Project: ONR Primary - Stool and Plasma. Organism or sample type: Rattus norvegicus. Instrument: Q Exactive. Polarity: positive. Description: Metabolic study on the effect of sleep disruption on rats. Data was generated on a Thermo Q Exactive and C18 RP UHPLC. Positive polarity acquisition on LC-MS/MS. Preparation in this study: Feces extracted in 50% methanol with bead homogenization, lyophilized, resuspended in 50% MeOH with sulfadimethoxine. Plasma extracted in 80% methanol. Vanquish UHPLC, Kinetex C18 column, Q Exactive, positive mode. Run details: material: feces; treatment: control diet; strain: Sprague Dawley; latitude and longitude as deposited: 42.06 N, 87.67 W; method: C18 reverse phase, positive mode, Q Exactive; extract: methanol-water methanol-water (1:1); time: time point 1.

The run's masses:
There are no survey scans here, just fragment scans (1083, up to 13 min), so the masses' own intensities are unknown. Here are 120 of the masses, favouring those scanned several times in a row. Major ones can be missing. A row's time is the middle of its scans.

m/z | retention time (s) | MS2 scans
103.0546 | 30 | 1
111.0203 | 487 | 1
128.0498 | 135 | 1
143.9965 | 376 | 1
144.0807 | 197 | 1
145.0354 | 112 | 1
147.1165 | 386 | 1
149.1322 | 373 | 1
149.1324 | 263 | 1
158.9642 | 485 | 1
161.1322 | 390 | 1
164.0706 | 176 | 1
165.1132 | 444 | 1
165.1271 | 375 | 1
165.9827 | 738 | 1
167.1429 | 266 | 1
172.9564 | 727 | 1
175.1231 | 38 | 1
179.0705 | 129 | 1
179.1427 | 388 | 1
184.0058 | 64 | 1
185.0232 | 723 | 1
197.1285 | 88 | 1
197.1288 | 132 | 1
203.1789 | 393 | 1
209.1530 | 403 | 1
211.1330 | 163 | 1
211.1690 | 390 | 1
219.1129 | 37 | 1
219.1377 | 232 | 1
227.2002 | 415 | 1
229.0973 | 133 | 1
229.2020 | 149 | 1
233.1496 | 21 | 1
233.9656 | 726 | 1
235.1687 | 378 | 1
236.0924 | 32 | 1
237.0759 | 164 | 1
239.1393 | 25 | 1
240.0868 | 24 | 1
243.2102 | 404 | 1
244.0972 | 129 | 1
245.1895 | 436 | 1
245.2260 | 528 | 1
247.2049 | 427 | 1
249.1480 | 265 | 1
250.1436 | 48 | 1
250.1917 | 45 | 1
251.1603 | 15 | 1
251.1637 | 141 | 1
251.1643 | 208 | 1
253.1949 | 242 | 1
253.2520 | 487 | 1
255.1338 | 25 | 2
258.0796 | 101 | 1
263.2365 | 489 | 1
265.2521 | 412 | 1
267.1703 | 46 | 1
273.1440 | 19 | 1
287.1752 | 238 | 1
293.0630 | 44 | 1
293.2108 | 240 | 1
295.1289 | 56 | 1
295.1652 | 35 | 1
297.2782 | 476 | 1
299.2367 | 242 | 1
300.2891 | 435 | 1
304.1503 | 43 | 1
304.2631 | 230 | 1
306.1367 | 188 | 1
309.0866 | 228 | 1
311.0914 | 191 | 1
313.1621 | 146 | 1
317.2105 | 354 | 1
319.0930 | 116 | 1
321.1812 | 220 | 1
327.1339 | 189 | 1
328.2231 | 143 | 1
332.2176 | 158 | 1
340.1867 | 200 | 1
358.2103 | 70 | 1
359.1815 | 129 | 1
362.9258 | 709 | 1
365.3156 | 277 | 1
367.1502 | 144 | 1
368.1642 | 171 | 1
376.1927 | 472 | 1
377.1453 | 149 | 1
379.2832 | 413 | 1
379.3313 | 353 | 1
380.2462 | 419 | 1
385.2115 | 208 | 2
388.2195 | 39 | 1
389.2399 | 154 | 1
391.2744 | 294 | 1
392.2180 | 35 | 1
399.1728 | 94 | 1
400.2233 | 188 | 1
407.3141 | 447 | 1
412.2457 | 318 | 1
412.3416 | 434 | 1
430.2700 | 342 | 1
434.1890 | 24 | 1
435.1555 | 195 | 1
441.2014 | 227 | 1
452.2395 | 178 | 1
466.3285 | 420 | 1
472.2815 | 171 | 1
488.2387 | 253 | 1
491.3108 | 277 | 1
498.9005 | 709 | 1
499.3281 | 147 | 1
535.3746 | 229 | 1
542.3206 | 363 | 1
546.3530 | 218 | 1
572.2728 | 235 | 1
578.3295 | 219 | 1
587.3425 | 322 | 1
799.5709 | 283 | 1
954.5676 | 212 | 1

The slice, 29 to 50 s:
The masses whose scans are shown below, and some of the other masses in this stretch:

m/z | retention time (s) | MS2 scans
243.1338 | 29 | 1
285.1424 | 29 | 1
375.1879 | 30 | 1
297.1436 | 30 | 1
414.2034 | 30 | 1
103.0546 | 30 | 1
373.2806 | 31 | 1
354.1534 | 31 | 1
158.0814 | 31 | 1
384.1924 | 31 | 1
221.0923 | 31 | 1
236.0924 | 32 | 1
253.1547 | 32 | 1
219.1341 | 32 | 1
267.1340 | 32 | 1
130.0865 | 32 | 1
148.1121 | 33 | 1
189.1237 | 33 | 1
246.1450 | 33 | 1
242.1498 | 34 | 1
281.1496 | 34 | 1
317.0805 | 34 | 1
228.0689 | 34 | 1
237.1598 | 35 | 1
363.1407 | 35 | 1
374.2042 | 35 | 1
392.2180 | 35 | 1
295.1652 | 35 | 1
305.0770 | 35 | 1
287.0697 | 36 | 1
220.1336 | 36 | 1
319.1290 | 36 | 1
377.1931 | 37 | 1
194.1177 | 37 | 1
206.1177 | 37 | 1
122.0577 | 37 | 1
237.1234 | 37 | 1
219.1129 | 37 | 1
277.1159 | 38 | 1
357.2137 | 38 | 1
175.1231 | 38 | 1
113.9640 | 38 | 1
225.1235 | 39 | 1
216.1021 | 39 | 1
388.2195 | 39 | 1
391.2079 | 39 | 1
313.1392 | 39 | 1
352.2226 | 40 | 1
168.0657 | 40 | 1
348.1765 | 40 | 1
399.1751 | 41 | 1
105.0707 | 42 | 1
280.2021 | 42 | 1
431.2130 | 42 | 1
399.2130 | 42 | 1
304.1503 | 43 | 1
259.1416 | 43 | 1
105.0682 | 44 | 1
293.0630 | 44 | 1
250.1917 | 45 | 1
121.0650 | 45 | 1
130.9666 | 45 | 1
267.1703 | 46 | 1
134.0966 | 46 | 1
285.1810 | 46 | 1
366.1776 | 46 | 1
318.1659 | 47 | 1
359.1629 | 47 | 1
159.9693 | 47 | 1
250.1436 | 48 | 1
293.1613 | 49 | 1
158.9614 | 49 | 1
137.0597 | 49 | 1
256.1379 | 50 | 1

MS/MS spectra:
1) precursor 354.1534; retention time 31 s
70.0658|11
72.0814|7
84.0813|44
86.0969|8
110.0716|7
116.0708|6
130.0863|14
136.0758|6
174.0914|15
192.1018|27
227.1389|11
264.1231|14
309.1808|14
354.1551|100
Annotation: Losses from the precursor: C6H10O5 to 192.1018, C6H12O6 to 174.0914. By mass alone: 136.0758 C8H10NO+, 116.0708 C5H10NO2+, 110.0716 C5H8N3+, 86.0969 C5H12N+, 84.0813 C5H10N+, 72.0814 C4H10N+, 70.0658 C4H8N+. Often a marker: 110.0716 (histidine immonium), 86.0969 (leucine or isoleucine immonium), 84.0813 (lysine or pipecolate immonium); isomers are possible. Formula: undetermined. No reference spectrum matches.

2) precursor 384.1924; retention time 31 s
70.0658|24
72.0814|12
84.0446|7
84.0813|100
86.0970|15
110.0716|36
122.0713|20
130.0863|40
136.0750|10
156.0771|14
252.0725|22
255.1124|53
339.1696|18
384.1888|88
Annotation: By mass alone: 156.0771 C6H10N3O2+, 122.0713 C6H8N3+, 110.0716 C5H8N3+, 86.0970 C5H12N+, 84.0813 C5H10N+, 84.0446 C4H6NO+, 72.0814 C4H10N+, 70.0658 C4H8N+. Often a marker: 110.0716 (histidine immonium), 84.0813 (lysine or pipecolate immonium), 70.0658 (proline immonium); isomers are possible. Formula: undetermined. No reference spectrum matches.

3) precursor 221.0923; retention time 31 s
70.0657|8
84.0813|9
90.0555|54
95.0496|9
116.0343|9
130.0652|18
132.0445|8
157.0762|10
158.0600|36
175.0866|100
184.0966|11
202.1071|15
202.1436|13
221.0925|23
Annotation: [M+H]+ of C11H12N2O3; best candidate, uncertain: Oxindolylalanine, NC(CC1C(=O)Nc2ccccc21)C(=O)O.
Candidates for C11H12N2O3 [M+H]+, with the chance of each:
- Oxindolylalanine, NC(CC1C(=O)Nc2ccccc21)C(=O)O, p=0.54
- 2-(3-amino-2-oxo-3,4-dihydro-1H-quinolin-4-yl)acetic acid, NC1C(=O)Nc2ccccc2C1CC(=O)O, p=0.04
- 2-amino-3-(3-hydroxyindol-3-yl)propanoic acid, NC(CC1(O)C=Nc2ccccc21)C(=O)O, p=0.04
- O=C(O)C1CC2(O)c3ccccc3NC2N1, p=0.04
- not listed, p=0.34
Assigned peaks:
- 70.0657 C4H8N+ (C7H5NO3 lost)
- 84.0813 C5H10N+ (C6H3NO3 lost)
- 90.0555 C3H8NO2+ (C8H5NO lost)
- 95.0496 C6H7O+ (C5H6N2O2 lost)
- 116.0343 C4H6NO3+ (C7H7N lost)
- 130.0652 C9H8N+ (C2H5NO3 lost)
- 132.0445 C8H6NO+ (C3H7NO2 lost)
- 157.0762 C10H9N2+ (CH2O2 + H2O lost)
- 158.0600 C10H8NO+ (CH5NO2 lost)
- 175.0866 C10H11N2O+ (CH2O2 lost)
- 221.0925 C11H13N2O3+ precursor

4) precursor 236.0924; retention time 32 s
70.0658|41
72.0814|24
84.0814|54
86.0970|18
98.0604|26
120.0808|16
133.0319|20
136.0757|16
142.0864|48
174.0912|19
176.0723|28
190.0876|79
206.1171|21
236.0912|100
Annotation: C12H14NO4+; most likely C12H13NO4 as [M+H]+. No structure assigned.
Assigned peaks:
- 70.0658 C4H8N+ (C8H6O4 lost)
- 72.0814 C4H10N+ (C8H4O4 lost)
- 84.0814 C5H10N+ (C7H4O4 lost)
- 98.0604 C5H8NO+ (C7H6O3 lost)
- 120.0808 C8H10N+ (C4H4O4 lost)
- 136.0757 C8H10NO+ (C4H4O3 lost)
- 174.0912 C11H12NO+ (CH2O3 lost)
- 236.0912 C12H14NO4+ precursor

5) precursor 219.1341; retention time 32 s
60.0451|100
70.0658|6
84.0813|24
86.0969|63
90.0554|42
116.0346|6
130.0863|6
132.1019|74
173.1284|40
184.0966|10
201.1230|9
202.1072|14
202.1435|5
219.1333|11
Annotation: Level 3: C9H18N2O4 | [M+H]+ | Serylleucine or isomer | CC(C)CC(NC(=O)C(N)CO)C(=O)O Alternative with the same formula: Ser-Ile (CCC(C)C(NC(=O)C(N)CO)C(=O)O). (Carboxylic acids and derivatives).
Assigned peaks:
- 60.0451 C2H6NO+ (C7H13NO3 lost)
- 70.0658 C4H8N+ (C5H11NO4 lost)
- 86.0969 C5H12N+ (C4H7NO4 lost)
- 90.0554 C3H8NO2+ (C6H11NO2 lost)
- 132.1019 C6H14NO2+ (C3H5NO2 lost)
- 173.1284 C8H17N2O2+ (CH2O2 lost)
- 184.0966 C9H14NO3+ (H2O + NH3 lost)
- 201.1230 C9H17N2O3+ (H2O lost)
- 202.1072 C9H16NO4+ (NH3 lost)
- 219.1333 C9H19N2O4+ precursor

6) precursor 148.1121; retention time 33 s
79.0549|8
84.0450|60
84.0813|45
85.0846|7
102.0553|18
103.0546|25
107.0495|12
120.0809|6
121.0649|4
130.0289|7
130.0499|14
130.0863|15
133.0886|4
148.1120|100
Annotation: Ion formula probably C10H14N+. This spectrum alone may not be enough to confirm it.

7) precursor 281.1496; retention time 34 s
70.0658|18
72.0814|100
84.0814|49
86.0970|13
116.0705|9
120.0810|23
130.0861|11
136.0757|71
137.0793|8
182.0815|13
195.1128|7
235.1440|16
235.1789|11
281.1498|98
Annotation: [M+H]+ of C14H20N2O4; probably Val-Tyr, CC(C)C(N)C(=O)NC(Cc1ccc(O)cc1)C(=O)O or a near isomer. Likely class: Carboxylic acids and derivatives.
Assigned peaks:
- 70.0658 C4H8N+
- 72.0814 C4H10N+
- 84.0814 C5H10N+ (C9H11NO4 lost)
- 86.0970 C5H12N+ (C9H9NO4 lost)
- 116.0705 C5H10NO2+ (C9H11NO2 lost)
- 120.0810 C8H10N+ (C6H11NO4 lost)
- 130.0861 C6H12NO2+ (C8H9NO2 lost)
- 136.0757 C8H10NO+ (C6H11NO3 lost)
- 182.0815 C9H12NO3+ (C5H9NO lost)
- 195.1128 C10H15N2O2+ (C4H6O2 lost)
- 235.1440 C13H19N2O2+ (CH2O2 lost)
- 281.1498 C14H21N2O4+ precursor

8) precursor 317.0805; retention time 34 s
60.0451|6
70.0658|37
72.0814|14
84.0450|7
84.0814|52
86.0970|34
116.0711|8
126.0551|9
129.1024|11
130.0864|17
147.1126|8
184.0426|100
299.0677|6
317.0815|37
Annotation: By mass alone: 147.1126 C6H15N2O2+, 130.0864 C6H12NO2+, 129.1024 C6H13N2O+, 126.0551 C6H8NO2+, 116.0711 C5H10NO2+, 86.0970 C5H12N+, 84.0814 C5H10N+, 84.0450 C4H6NO+, 72.0814 C4H10N+, 70.0658 C4H8N+, 60.0451 C2H6NO+. Often a marker: 86.0970 (leucine or isoleucine immonium), 84.0814 (lysine or pipecolate immonium), 70.0658 (proline immonium); isomers are possible. Ranked ion formulas (unconfirmed): C12H17N2O6S+, score 0.43. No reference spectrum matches.

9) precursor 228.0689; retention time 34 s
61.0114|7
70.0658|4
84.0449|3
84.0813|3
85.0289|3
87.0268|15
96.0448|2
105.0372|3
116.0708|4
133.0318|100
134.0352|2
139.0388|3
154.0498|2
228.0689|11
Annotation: Ion formula probably C10H14NO3S+.
Candidates for C10H14NO3S [M]+, with the chance of each:
- CSCCC(C(=O)O)[n+]1cccc(O)c1 (in silico), p=0.17
- not listed, p=0.83
Assigned peaks:
- 61.0114 C2H5S+ (C8H9NO3 lost)
- 87.0268 C4H7S+ (C6H7NO3 lost)
- 116.0708 C5H10NO2+ (C5H4OS lost)
- 133.0318 C5H9O2S+ (C5H5NO lost)
- 228.0689 C10H14NO3S+ precursor

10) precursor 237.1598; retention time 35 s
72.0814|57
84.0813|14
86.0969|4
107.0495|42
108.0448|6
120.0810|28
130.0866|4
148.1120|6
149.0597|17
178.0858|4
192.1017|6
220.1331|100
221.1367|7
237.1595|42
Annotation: [M+H]+ of C13H20N2O2; best candidate, uncertain: N-(4-aminobutyl)-3-(4-hydroxyphenyl)propanimidic acid, NCCCCNC(=O)CCc1ccc(O)cc1.
Candidates for C13H20N2O2 [M+H]+, with the chance of each:
- N-(4-aminobutyl)-3-(4-hydroxyphenyl)propanimidic acid, NCCCCNC(=O)CCc1ccc(O)cc1, p=0.62
- N-(4-aminobutyl)-3-(2-hydroxyphenyl)propanamide, NCCCCNC(=O)CCc1ccccc1O, p=0.04
- not listed, p=0.34
Assigned peaks:
- 72.0814 C4H10N+ (C9H11NO2 lost)
- 84.0813 C5H10N+ (C8H11NO2 lost)
- 86.0969 C5H12N+ (C8H9NO2 lost)
- 107.0495 C7H7O+ (C6H14N2O lost)
- 108.0448 C6H6NO+ (C7H15NO lost)
- 120.0810 C8H10N+ (C5H11NO2 lost)
- 148.1120 C10H14N+ (C3H7NO2 lost)
- 149.0597 C9H9O2+ (C4H12N2 lost)
- 192.1017 C11H14NO2+ (C2H7N lost)
- 220.1331 C13H18NO2+ (NH3 lost)
- 237.1595 C13H21N2O2+ precursor

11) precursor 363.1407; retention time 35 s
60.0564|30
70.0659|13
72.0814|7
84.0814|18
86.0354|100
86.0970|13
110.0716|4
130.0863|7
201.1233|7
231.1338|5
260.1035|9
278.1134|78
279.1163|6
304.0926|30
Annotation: By mass alone: 86.0970 C5H12N+, 84.0814 C5H10N+, 72.0814 C4H10N+, 70.0659 C4H8N+. Often a marker: 84.0814 (lysine or pipecolate immonium); isomers are possible. Formula: undetermined. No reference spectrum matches.

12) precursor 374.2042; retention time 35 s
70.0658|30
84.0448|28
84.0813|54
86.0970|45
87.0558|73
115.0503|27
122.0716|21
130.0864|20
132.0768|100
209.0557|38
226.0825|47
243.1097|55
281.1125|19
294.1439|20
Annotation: Tentatively Asn-Gln-Ile, CCC(C)C(NC(=O)C(CCC(N)=O)NC(=O)C(N)CC(N)=O)C(=O)O or a related isomer (C15H27N5O6, [M+H]+). Likely class: Polypeptides.
Candidates for C15H27N5O6 [M+H]+, with the chance of each:
- Asn-Gln-Ile, CCC(C)C(NC(=O)C(CCC(N)=O)NC(=O)C(N)CC(N)=O)C(=O)O, p=0.20
- Asn-Gln-Leu, CC(C)CC(NC(=O)C(CCC(N)=O)NC(=O)C(N)CC(N)=O)C(=O)O, p=0.11
- not listed, p=0.69
Assigned peaks:
- 70.0658 C4H8N+
- 84.0448 C4H6NO+
- 84.0813 C5H10N+
- 86.0970 C5H12N+
- 87.0558 C3H7N2O+
- 115.0503 C4H7N2O2+
- 122.0716 C6H8N3+
- 130.0864 C6H12NO2+
- 132.0768 C4H10N3O2+
- 226.0825 C9H12N3O4+ (C6H16N2O2 lost)
- 243.1097 C9H15N4O4+ (C6H13NO2 lost)
- 281.1125 C13H17N2O5+
- 294.1439 C14H20N3O4+

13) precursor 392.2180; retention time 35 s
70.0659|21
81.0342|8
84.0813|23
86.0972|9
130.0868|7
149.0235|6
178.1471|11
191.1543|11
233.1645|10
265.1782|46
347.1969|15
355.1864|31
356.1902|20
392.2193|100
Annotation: Losses from the precursor: CH3NO to 347.1969. By mass alone: 130.0868 C6H12NO2+, 86.0972 C5H12N+, 84.0813 C5H10N+, 81.0342 C5H5O+, 70.0659 C4H8N+. Often a marker: 86.0972 (leucine or isoleucine immonium), 84.0813 (lysine or pipecolate immonium), 70.0659 (proline immonium); isomers are possible. Formula: undetermined. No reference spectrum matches.

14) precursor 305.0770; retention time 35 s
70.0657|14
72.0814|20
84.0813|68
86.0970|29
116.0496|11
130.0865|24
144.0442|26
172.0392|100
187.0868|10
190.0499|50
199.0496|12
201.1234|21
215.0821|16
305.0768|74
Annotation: C14H13N2O6+; most likely C14H12N2O6 as [M+H]+. No structure assigned.
Candidates for C14H12N2O6 [M+H]+, with the chance of each:
- 2-(2-oxo-1,2-dihydroquinoline-4-carboxamido)succinic acid, O=C(O)CC(NC(=O)c1cc(O)nc2ccccc12)C(=O)O, p=0.11
- N#CC(=Cc1ccc(O)cc1)C(=O)NC(CC(=O)O)C(=O)O (in silico), p=0.10
- not listed, p=0.79
Assigned peaks:
- 70.0657 C4H8N+
- 116.0496 C8H6N+ (C6H7NO6 lost)
- 144.0442 C9H6NO+ (C5H7NO5 lost)
- 172.0392 C10H6NO2+ (C4H7NO4 lost)
- 187.0868 C11H11N2O+ (C3H2O5 lost)
- 190.0499 C10H8NO3+ (C4H5NO3 lost)
- 199.0496 C11H7N2O2+ (C3H6O4 lost)
- 215.0821 C12H11N2O2+ (C2H2O4 lost)
- 305.0768 C14H13N2O6+ precursor

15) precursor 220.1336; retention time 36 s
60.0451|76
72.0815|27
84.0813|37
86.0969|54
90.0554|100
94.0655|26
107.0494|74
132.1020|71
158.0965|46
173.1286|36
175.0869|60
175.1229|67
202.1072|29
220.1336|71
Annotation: Appears at about the same time as scan 10, and together they fit one molecule, C13H20N2O2, as [M+H]+ there and [M+H-NH3]+ here. That would make the ion C13H18NO2+.
Assigned peaks:
- 60.0451 C2H6NO+ (C11H12O lost)
- 72.0815 C4H10N+ (C9H8O2 lost)
- 84.0813 C5H10N+ (C8H8O2 lost)
- 86.0969 C5H12N+ (C8H6O2 lost)
- 90.0554 C3H8NO2+ (C10H10 lost)
- 94.0655 C6H8N+ (C7H10O2 lost)
- 107.0494 C7H7O+ (C6H11NO lost)
- 132.1020 C6H14NO2+ (C7H4 lost)
- 158.0965 C11H12N+ (C2H6O2 lost)
- 220.1336 C13H18NO2+ precursor

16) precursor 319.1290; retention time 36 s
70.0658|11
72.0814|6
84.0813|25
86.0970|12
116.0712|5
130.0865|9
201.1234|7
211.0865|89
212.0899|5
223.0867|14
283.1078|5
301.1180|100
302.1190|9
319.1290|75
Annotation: C16H19N2O5+; most likely C16H18N2O5 as [M+H]+. No structure assigned.
Candidates for C16H18N2O5 [M+H]+, with the chance of each:
- 1-(9H-pyrido[3,4-b]indol-1-yl)pentane-1,2,3,4,5-pentol, OCC(O)C(O)C(O)C(O)c1nccc2c1[nH]c1ccccc12 (in silico), p=0.11
- OCc1cc2c([nH]c3ccccc32)c(C(O)C(O)C(O)CO)n1, p=0.06
- 1-(1H-perimidin-2-yl)pentane-1,2,3,4,5-pentol, OCC(O)C(O)C(O)C(O)C1=Nc2cccc3cccc(c23)N1, p=0.04
- not listed, p=0.79
Assigned peaks:
- 70.0658 C4H8N+
- 72.0814 C4H10N+
- 84.0813 C5H10N+
- 86.0970 C5H12N+
- 116.0712 C5H10NO2+
- 130.0865 C6H12NO2+ (C10H7NO3 lost)
- 211.0865 C13H11N2O+ (C3H8O4 lost)
- 223.0867 C14H11N2O+
- 283.1078 C16H15N2O3+ (2 H2O lost)
- 301.1180 C16H17N2O4+ (H2O lost)
- 319.1290 C16H19N2O5+ precursor

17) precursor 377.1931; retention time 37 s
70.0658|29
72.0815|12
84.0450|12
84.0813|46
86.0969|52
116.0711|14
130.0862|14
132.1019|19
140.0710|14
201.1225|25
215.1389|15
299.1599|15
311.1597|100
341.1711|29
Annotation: Ion formula probably C16H29N2O8+.
Assigned peaks:
- 70.0658 C4H8N+
- 72.0815 C4H10N+
- 84.0450 C4H6NO+
- 84.0813 C5H10N+
- 86.0969 C5H12N+
- 116.0711 C5H10NO2+
- 130.0862 C6H12NO2+
- 132.1019 C6H14NO2+
- 140.0710 C7H10NO2+
- 215.1389 C10H19N2O3+ (C6H10O5 lost)
- 299.1599 C14H23N2O5+ (C2H6O3 lost)
- 311.1597 C15H23N2O5+
- 341.1711 C16H25N2O6+ (2 H2O lost)

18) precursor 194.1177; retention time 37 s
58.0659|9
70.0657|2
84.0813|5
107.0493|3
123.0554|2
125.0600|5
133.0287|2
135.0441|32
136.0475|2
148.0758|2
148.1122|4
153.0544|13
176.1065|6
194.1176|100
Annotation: C11H16NO2+; most likely C11H15NO2 as [M+H]+. No structure assigned.
Assigned peaks:
- 58.0659 C3H8N+ (C8H8O2 lost)
- 70.0657 C4H8N+ (C7H8O2 lost)
- 84.0813 C5H10N+ (C6H6O2 lost)
- 107.0493 C7H7O+ (C4H9NO lost)
- 125.0600 C7H9O2+ (C4H7N lost)
- 135.0441 C8H7O2+ (C3H9N lost)
- 148.0758 C9H10NO+ (C2H6O lost)
- 148.1122 C10H14N+ (CH2O2 lost)
- 176.1065 C11H14NO+ (H2O lost)
- 194.1176 C11H16NO2+ precursor

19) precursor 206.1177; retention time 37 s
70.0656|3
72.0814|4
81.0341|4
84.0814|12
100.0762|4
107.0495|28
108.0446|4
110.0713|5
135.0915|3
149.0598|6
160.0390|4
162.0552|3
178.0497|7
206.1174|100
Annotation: C12H16NO2+; most likely C12H15NO2 as [M+H]+. No structure assigned. A better scan would help confirm this.
Assigned peaks:
- 70.0656 C4H8N+ (C8H8O2 lost)
- 72.0814 C4H10N+ (C8H6O2 lost)
- 81.0341 C5H5O+ (C7H11NO lost)
- 84.0814 C5H10N+ (C7H6O2 lost)
- 100.0762 C5H10NO+ (C7H6O lost)
- 107.0495 C7H7O+ (C5H9NO lost)
- 108.0446 C6H6NO+ (C6H10O lost)
- 149.0598 C9H9O2+ (C3H7N lost)
- 162.0552 C9H8NO2+ (C3H8 lost)
- 206.1174 C12H16NO2+ precursor

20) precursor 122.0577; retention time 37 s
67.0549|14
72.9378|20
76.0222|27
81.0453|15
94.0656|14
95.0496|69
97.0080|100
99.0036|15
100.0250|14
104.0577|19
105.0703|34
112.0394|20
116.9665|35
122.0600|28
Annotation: By mass alone: 81.0453 C4H5N2+, 67.0549 C5H7+. Formula: undetermined. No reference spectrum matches.

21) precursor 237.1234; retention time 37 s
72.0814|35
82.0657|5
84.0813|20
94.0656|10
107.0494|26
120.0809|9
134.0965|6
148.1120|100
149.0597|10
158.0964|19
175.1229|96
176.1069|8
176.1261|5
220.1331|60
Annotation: Ion formula C12H17N2O3+; adduct and structure open.
Candidates for C12H18N2O4 [M+H-H2O]+, with the chance of each:
- pyrraline, NC(CCCCn1c(C=O)ccc1CO)C(=O)O, p=0.25
- not listed, p=0.75
Assigned peaks:
- 72.0814 C4H10N+ (C8H7NO3 lost)
- 82.0657 C5H8N+ (C7H9NO3 lost)
- 84.0813 C5H10N+ (C7H7NO3 lost)
- 94.0656 C6H8N+ (C6H9NO3 lost)
- 107.0494 C7H7O+ (C5H10N2O2 lost)
- 120.0809 C8H10N+ (C4H7NO3 lost)
- 134.0965 C9H12N+ (C3H5NO3 lost)
- 148.1120 C10H14N+ (C2H3NO3 lost)
- 149.0597 C9H9O2+ (C3H8N2O lost)
- 158.0964 C11H12N+ (CH5NO3 lost)
- 175.1229 C11H15N2+ (CH2O3 lost)
- 176.1069 C11H14NO+ (CH3NO2 lost)

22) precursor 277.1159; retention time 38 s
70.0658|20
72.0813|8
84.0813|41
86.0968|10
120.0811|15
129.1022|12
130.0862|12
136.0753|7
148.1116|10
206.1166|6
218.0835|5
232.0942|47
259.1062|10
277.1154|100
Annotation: C12H18N2NaO4+; most likely C12H18N2O4 as [M+Na]+. No structure assigned. Likely class: Carboxylic acids and derivatives. A better scan would help confirm this.
Assigned peaks:
- 70.0658 C4H8N+
- 72.0813 C4H10N+
- 84.0813 C5H10N+ (C7H8NNaO4 lost)
- 86.0968 C5H12N+ (C7H6NNaO4 lost)
- 120.0811 C8H10N+ (C4H8NNaO4 lost)
- 129.1022 C6H13N2O+ (C6H5NaO3 lost)
- 130.0862 C6H12NO2+ (C6H6NNaO2 lost)
- 136.0753 C8H10NO+ (C4H8NNaO3 lost)
- 148.1116 C10H14N+ (C2H4NNaO4 lost)
- 232.0942 C11H15NNaO3+ (CH3NO lost)
- 259.1062 C12H16N2NaO3+ (H2O lost)
- 277.1154 C12H18N2NaO4+ precursor

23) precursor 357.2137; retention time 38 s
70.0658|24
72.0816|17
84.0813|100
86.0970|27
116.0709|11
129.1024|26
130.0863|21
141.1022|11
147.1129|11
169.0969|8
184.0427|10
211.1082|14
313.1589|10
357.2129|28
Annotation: C16H29N4O5+; most likely C16H28N4O5 as [M+H]+. No structure assigned.
Assigned peaks:
- 70.0658 C4H8N+
- 72.0816 C4H10N+
- 84.0813 C5H10N+
- 86.0970 C5H12N+
- 116.0709 C5H10NO2+
- 129.1024 C6H13N2O+
- 130.0863 C6H12NO2+
- 141.1022 C7H13N2O+
- 147.1129 C6H15N2O2+
- 169.0969 C8H13N2O2+ (C8H16N2O3 lost)
- 211.1082 C10H15N2O3+ (C6H14N2O2 lost)
- 357.2129 C16H29N4O5+ precursor

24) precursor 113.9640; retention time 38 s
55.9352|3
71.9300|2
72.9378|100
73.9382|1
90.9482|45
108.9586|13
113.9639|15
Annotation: Likely iron adduct ion: FeC2H4NO+.

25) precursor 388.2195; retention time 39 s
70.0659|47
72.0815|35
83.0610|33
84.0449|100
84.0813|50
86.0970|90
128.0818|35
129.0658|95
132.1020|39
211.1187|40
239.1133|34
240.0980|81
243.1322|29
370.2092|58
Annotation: Tentatively Gln-Gln-Leu, CC(C)CC(NC(=O)C(CCC(N)=O)NC(=O)C(N)CCC(N)=O)C(=O)O or a related isomer (C16H29N5O6, [M+H]+). Likely class: Polypeptides.
Candidates for C16H29N5O6 [M+H]+, with the chance of each:
- Gln-Gln-Leu, CC(C)CC(NC(=O)C(CCC(N)=O)NC(=O)C(N)CCC(N)=O)C(=O)O, p=0.43
- Gln-Gln-Ile, CCC(C)C(NC(=O)C(CCC(N)=O)NC(=O)C(N)CCC(N)=O)C(=O)O, p=0.10
- not listed, p=0.47
Assigned peaks:
- 70.0659 C4H8N+
- 72.0815 C4H10N+
- 83.0610 C4H7N2+
- 84.0449 C4H6NO+
- 84.0813 C5H10N+
- 86.0970 C5H12N+
- 128.0818 C5H10N3O+
- 129.0658 C5H9N2O2+
- 132.1020 C6H14NO2+
- 239.1133 C10H15N4O3+ (C6H15NO3 lost)
- 240.0980 C10H14N3O4+ (C6H16N2O2 lost)
- 243.1322 C9H17N5O3+•
- 370.2092 C16H28N5O5+ (H2O lost)

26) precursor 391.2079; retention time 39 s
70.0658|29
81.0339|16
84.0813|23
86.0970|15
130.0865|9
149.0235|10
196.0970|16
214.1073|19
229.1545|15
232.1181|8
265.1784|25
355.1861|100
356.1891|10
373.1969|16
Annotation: C17H31N2O8+; most likely C17H30N2O8 as [M+H]+. No structure assigned.
Assigned peaks:
- 70.0658 C4H8N+
- 81.0339 C5H5O+
- 84.0813 C5H10N+
- 86.0970 C5H12N+
- 130.0865 C6H12NO2+
- 149.0235 C8H5O3+
- 196.0970 C10H14NO3+ (C7H17NO5 lost)
- 214.1073 C10H16NO4+ (C7H15NO4 lost)
- 229.1545 C11H21N2O3+ (C6H10O5 lost)
- 232.1181 C10H18NO5+ (C7H13NO3 lost)
- 355.1861 C17H27N2O6+ (2 H2O lost)
- 373.1969 C17H29N2O7+ (H2O lost)

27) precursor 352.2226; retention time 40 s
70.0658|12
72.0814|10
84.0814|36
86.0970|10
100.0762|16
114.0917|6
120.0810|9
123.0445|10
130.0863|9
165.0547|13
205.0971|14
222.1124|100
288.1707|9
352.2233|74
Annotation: C18H30N3O4+; most likely C18H29N3O4 as [M+H]+. No structure assigned. Likely class: Phenols.
Candidates for C18H29N3O4 [M+H]+, with the chance of each:
- CC(=O)NCCCCNCCCNC(=O)CCc1ccc(O)c(O)c1 (in silico), p=0.15
- CC(=O)NCCCNCCCCNC(=O)CCc1ccc(O)c(O)c1 (in silico), p=0.06
- not listed, p=0.79
Assigned peaks:
- 70.0658 C4H8N+
- 72.0814 C4H10N+
- 84.0814 C5H10N+
- 86.0970 C5H12N+
- 100.0762 C5H10NO+
- 114.0917 C6H12NO+
- 120.0810 C8H10N+
- 123.0445 C7H7O2+
- 130.0863 C6H12NO2+
- 165.0547 C9H9O3+ (C9H21N3O lost)
- 205.0971 C11H13N2O2+ (C7H17NO2 lost)
- 222.1124 C12H16NO3+ (C6H14N2O lost)
- 288.1707 C16H22N3O2+
- 352.2233 C18H30N3O4+ precursor

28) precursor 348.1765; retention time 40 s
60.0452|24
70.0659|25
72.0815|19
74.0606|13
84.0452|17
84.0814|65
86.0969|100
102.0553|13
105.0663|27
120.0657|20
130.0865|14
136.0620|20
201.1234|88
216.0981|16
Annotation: C14H26N3O7+; most likely C14H25N3O7 as [M+H]+. No structure assigned.
Assigned peaks:
- 60.0452 C2H6NO+
- 70.0659 C4H8N+
- 72.0815 C4H10N+
- 74.0606 C3H8NO+
- 84.0452 C4H6NO+
- 84.0814 C5H10N+
- 86.0969 C5H12N+
- 102.0553 C4H8NO2+
- 105.0663 C3H9N2O2+
- 120.0657 C4H10NO3+
- 130.0865 C6H12NO2+
- 201.1234 C9H17N2O3+ (C5H9NO4 lost)
- 216.0981 C8H14N3O4+ (C6H12O3 lost)

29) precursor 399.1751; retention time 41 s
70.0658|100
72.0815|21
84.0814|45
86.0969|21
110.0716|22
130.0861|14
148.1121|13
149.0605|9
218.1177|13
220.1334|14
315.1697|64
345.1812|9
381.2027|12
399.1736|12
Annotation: Ion formula probably C16H28N2NaO8+. This ion alone may not settle the call.
Assigned peaks:
- 70.0658 C4H8N+
- 72.0815 C4H10N+
- 84.0814 C5H10N+
- 86.0969 C5H12N+
- 130.0861 C6H12NO2+
- 148.1121 C10H14N+
- 149.0605 C9H9O2+
- 218.1177 C13H16NO2+
- 220.1334 C13H18NO2+
- 399.1736 C16H28N2NaO8+ precursor

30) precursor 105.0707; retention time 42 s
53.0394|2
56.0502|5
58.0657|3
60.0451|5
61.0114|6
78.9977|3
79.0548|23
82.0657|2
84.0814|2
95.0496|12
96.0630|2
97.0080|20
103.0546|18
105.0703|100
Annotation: By mass alone: 103.0546 C8H7+, 79.0548 C6H7+, 53.0394 C4H5+. Formula: undetermined. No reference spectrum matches.

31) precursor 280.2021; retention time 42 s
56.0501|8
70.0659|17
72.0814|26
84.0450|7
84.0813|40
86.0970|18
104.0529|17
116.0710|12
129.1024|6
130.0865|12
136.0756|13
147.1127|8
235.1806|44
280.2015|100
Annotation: Losses from the precursor: CH3NO to 235.1806. By mass alone: 147.1127 C6H15N2O2+, 130.0865 C6H12NO2+, 129.1024 C6H13N2O+, 116.0710 C5H10NO2+, 86.0970 C5H12N+, 84.0813 C5H10N+, 84.0450 C4H6NO+, 72.0814 C4H10N+, 70.0659 C4H8N+, 56.0501 C3H6N+. Often a marker: 86.0970 (leucine or isoleucine immonium), 84.0813 (lysine or pipecolate immonium), 84.0450 (glutamate or glutamine fragment); isomers are possible. Ranked ion formulas (unconfirmed): C15H26N3O2+, score 0.21. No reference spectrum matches.

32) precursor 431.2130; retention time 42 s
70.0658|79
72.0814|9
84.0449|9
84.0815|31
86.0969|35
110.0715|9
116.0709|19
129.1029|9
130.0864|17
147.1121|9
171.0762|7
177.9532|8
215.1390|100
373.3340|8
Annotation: By mass alone: 171.0762 C7H11N2O3+, 130.0864 C6H12NO2+, 129.1029 C6H13N2O+, 116.0709 C5H10NO2+, 110.0715 C5H8N3+, 86.0969 C5H12N+, 84.0815 C5H10N+, 84.0449 C4H6NO+, 72.0814 C4H10N+, 70.0658 C4H8N+. Often a marker: 86.0969 (leucine or isoleucine immonium), 84.0815 (lysine or pipecolate immonium), 70.0658 (proline immonium); isomers are possible. Ranked ion formulas (unconfirmed): C18H31N4O8+, score 0.23. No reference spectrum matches.

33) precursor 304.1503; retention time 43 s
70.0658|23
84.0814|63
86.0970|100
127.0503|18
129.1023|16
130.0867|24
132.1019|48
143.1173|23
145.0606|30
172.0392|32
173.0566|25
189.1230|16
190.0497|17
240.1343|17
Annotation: C12H22N3O6+; most likely C12H21N3O6 as [M+H]+. No structure assigned.
Assigned peaks:
- 70.0658 C4H8N+
- 84.0814 C5H10N+
- 86.0970 C5H12N+
- 127.0503 C5H7N2O2+ (C7H15NO4 lost)
- 129.1023 C6H13N2O+ (C6H9NO5 lost)
- 130.0867 C6H12NO2+ (C6H10N2O4 lost)
- 132.1019 C6H14NO2+ (C6H8N2O4 lost)
- 143.1173 C7H15N2O+ (C5H7NO5 lost)
- 145.0606 C5H9N2O3+ (C7H13NO3 lost)
- 172.0392 C10H6NO2+
- 173.0566 C6H9N2O4+ (C6H13NO2 lost)
- 189.1230 C8H17N2O3+ (C4H5NO3 lost)
- 190.0497 C10H8NO3+
- 240.1343 C11H18N3O3+ (CH2O2 + H2O lost)

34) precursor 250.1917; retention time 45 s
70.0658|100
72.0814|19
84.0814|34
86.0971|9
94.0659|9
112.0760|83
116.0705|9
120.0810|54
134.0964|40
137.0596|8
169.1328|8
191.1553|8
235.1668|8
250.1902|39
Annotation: C14H24N3O+; most likely C14H23N3O as [M+H]+. No structure assigned.
Assigned peaks:
- 70.0658 C4H8N+ (C10H16N2O lost)
- 72.0814 C4H10N+ (C10H14N2O lost)
- 84.0814 C5H10N+ (C9H14N2O lost)
- 86.0971 C5H12N+ (C9H12N2O lost)
- 94.0659 C6H8N+ (C8H16N2O lost)
- 112.0760 C6H10NO+ (C8H14N2 lost)
- 120.0810 C8H10N+ (C6H14N2O lost)
- 134.0964 C9H12N+ (C5H12N2O lost)
- 169.1328 C9H17N2O+ (C5H7N lost)
- 191.1553 C12H19N2+ (C2H5NO lost)
- 250.1902 C14H24N3O+ precursor

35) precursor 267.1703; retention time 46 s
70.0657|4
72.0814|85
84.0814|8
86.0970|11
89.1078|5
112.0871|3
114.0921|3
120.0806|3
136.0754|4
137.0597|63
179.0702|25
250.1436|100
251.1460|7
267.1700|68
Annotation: [M+H]+ of C14H22N2O3, probably COc1cc(CCC(=O)NCCCCN)ccc1O. Likely class: Phenols.
Candidates for C14H22N2O3 [M+H]+, with the chance of each:
- COc1cc(CCC(=O)NCCCCN)ccc1O, p=0.76
- not listed, p=0.24
Assigned peaks:
- 72.0814 C4H10N+ (C10H13NO3 lost)
- 84.0814 C5H10N+ (C9H13NO3 lost)
- 86.0970 C5H12N+ (C9H11NO3 lost)
- 89.1078 C4H13N2+ (C10H10O3 lost)
- 137.0597 C8H9O2+ (C6H14N2O lost)
- 179.0702 C10H11O3+ (C4H12N2 lost)
- 250.1436 C14H20NO3+ (NH3 lost)
- 267.1700 C14H23N2O3+ precursor

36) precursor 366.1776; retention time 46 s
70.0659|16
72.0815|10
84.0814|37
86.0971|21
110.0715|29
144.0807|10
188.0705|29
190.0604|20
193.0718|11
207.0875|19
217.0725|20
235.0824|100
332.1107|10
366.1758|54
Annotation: Ion formula C16H24N5O5+; adduct and structure open.
Candidates, with the chance of each:
- CCC(C)C(NC(=O)C(Cc1cnc[nH]1)NC(=O)C(N)CC(=O)O)C(=O)O as [M+H-H2O]+, p=0.05
- C=C(NC=O)C(=O)NC(Cc1cnc[nH]1)C(=O)NC(CC(C)C)C(=O)O as [M+H]+ (in silico), p=0.05
- not listed, p=0.90
Assigned peaks:
- 70.0659 C4H8N+
- 72.0815 C4H10N+
- 84.0814 C5H10N+
- 86.0971 C5H12N+
- 110.0715 C5H8N3+
- 144.0807 C10H10N+
- 188.0705 C11H10NO2+ (C5H14N4O3 lost)
- 193.0718 C8H9N4O2+ (C8H15NO3 lost)
- 207.0875 C9H11N4O2+ (C7H13NO3 lost)
- 217.0725 C10H9N4O2+ (C6H15NO3 lost)
- 235.0824 C10H11N4O3+ (C6H13NO2 lost)
- 366.1758 C16H24N5O5+ precursor

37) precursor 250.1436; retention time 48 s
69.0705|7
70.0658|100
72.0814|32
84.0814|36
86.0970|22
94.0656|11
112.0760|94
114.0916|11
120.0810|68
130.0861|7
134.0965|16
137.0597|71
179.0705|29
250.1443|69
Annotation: Comes out with scan 35, and together they fit one molecule, C14H22N2O3, as [M+H]+ there and [M+H-NH3]+ here. That would make the ion C14H20NO3+.
Assigned peaks:
- 69.0705 C5H9+ (C9H11NO3 lost)
- 70.0658 C4H8N+ (C10H12O3 lost)
- 72.0814 C4H10N+ (C10H10O3 lost)
- 84.0814 C5H10N+ (C9H10O3 lost)
- 86.0970 C5H12N+ (C9H8O3 lost)
- 94.0656 C6H8N+ (C8H12O3 lost)
- 112.0760 C6H10NO+ (C8H10O2 lost)
- 114.0916 C6H12NO+ (C8H8O2 lost)
- 120.0810 C8H10N+ (C6H10O3 lost)
- 130.0861 C6H12NO2+ (C8H8O lost)
- 134.0965 C9H12N+ (C5H8O3 lost)
- 137.0597 C8H9O2+ (C6H11NO lost)
- 179.0705 C10H11O3+ (C4H9N lost)
- 250.1443 C14H20NO3+ precursor

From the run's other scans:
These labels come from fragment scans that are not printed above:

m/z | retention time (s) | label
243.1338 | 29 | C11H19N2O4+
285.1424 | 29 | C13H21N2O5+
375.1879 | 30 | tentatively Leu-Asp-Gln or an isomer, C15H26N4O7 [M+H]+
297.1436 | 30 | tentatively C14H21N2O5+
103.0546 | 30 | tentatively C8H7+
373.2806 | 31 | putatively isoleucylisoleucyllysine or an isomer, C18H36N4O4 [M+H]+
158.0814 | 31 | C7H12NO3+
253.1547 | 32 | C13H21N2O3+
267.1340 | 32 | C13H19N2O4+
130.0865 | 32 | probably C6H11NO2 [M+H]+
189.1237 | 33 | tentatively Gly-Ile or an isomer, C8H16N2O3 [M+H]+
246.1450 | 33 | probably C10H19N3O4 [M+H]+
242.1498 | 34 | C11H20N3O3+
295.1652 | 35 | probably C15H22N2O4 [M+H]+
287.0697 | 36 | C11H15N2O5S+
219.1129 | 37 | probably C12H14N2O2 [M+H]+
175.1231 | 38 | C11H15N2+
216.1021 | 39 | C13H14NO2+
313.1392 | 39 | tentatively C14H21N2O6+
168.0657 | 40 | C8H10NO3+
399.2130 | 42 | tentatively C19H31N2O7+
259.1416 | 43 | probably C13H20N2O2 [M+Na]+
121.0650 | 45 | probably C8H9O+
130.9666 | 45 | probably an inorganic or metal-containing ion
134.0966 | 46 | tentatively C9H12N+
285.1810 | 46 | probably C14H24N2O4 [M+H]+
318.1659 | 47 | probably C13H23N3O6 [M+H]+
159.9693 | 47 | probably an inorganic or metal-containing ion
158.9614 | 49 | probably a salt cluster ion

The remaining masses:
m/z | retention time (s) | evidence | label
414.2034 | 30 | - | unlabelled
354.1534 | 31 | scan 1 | unlabelled
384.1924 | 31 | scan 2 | unlabelled
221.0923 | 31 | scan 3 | tentatively Oxindolylalanine, C11H12N2O3 [M+H]+
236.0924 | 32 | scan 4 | probably C12H13NO4 [M+H]+
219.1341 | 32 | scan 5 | tentatively Serylleucine or an isomer, C9H18N2O4 [M+H]+
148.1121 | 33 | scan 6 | tentatively C10H14N+
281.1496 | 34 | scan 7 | likely Val-Tyr or an isomer, C14H20N2O4 [M+H]+
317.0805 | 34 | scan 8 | unlabelled
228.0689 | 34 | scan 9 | tentatively C10H14NO3S+
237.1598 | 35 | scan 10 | tentatively N-(4-aminobutyl)-3-(4-hydroxyphenyl)propanimidic acid, C13H20N2O2 [M+H]+
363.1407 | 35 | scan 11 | unlabelled
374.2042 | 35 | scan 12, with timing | tentatively Asn-Gln-Ile or an isomer, C15H27N5O6 [M+H]+, though it may just be [M+Na]+ of the molecule that gives 352.2226 (C18H29N3O4)
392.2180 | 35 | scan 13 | unlabelled
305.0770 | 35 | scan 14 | probably C14H12N2O6 [M+H]+
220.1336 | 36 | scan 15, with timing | probably [M+H-NH3]+ of the molecule that gives 237.1598 (C13H20N2O2)
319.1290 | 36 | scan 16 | probably C16H18N2O5 [M+H]+
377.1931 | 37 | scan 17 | tentatively C16H29N2O8+
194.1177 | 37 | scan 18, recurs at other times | probably C11H15NO2 [M+H]+ (perhaps background, or a peak's tail)
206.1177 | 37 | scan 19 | probably C12H15NO2 [M+H]+
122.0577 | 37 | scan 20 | unlabelled
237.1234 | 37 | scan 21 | C12H17N2O3+
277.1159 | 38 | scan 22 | probably C12H18N2O4 [M+Na]+
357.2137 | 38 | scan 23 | probably C16H28N4O5 [M+H]+
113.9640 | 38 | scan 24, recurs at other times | probably an iron adduct ion (perhaps background, or a peak's tail)
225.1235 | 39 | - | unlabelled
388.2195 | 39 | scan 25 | tentatively Gln-Gln-Leu or an isomer, C16H29N5O6 [M+H]+
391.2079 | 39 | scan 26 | probably C17H30N2O8 [M+H]+
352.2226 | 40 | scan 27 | probably C18H29N3O4 [M+H]+
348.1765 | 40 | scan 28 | probably C14H25N3O7 [M+H]+
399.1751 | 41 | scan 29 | tentatively C16H28N2NaO8+
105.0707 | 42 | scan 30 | unlabelled
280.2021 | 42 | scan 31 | unlabelled
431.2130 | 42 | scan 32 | unlabelled
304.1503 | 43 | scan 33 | probably C12H21N3O6 [M+H]+
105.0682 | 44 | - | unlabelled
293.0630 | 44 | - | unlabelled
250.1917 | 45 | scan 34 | probably C14H23N3O [M+H]+
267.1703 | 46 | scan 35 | likely COc1cc(CCC(=O)NCCCCN)ccc1O, C14H22N2O3 [M+H]+
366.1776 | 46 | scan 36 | C16H24N5O5+
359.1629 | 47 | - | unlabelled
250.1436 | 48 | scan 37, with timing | probably [M+H-NH3]+ of the molecule that gives 267.1703 (likely COc1cc(CCC(=O)NCCCCN)ccc1O)
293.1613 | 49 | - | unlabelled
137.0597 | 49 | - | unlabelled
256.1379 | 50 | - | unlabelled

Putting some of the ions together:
- At 35 s, 2 masses probably come from one molecule, tentatively N-(4-aminobutyl)-3-(4-hydroxyphenyl)propanimidic acid (C13H20N2O2): 237.1598 [M+H]+ and 220.1336 [M+H-NH3]+.
- At 46 s, 2 masses probably come from one molecule, likely COc1cc(CCC(=O)NCCCCN)ccc1O (C14H22N2O3): 267.1703 [M+H]+ and 250.1436 [M+H-NH3]+.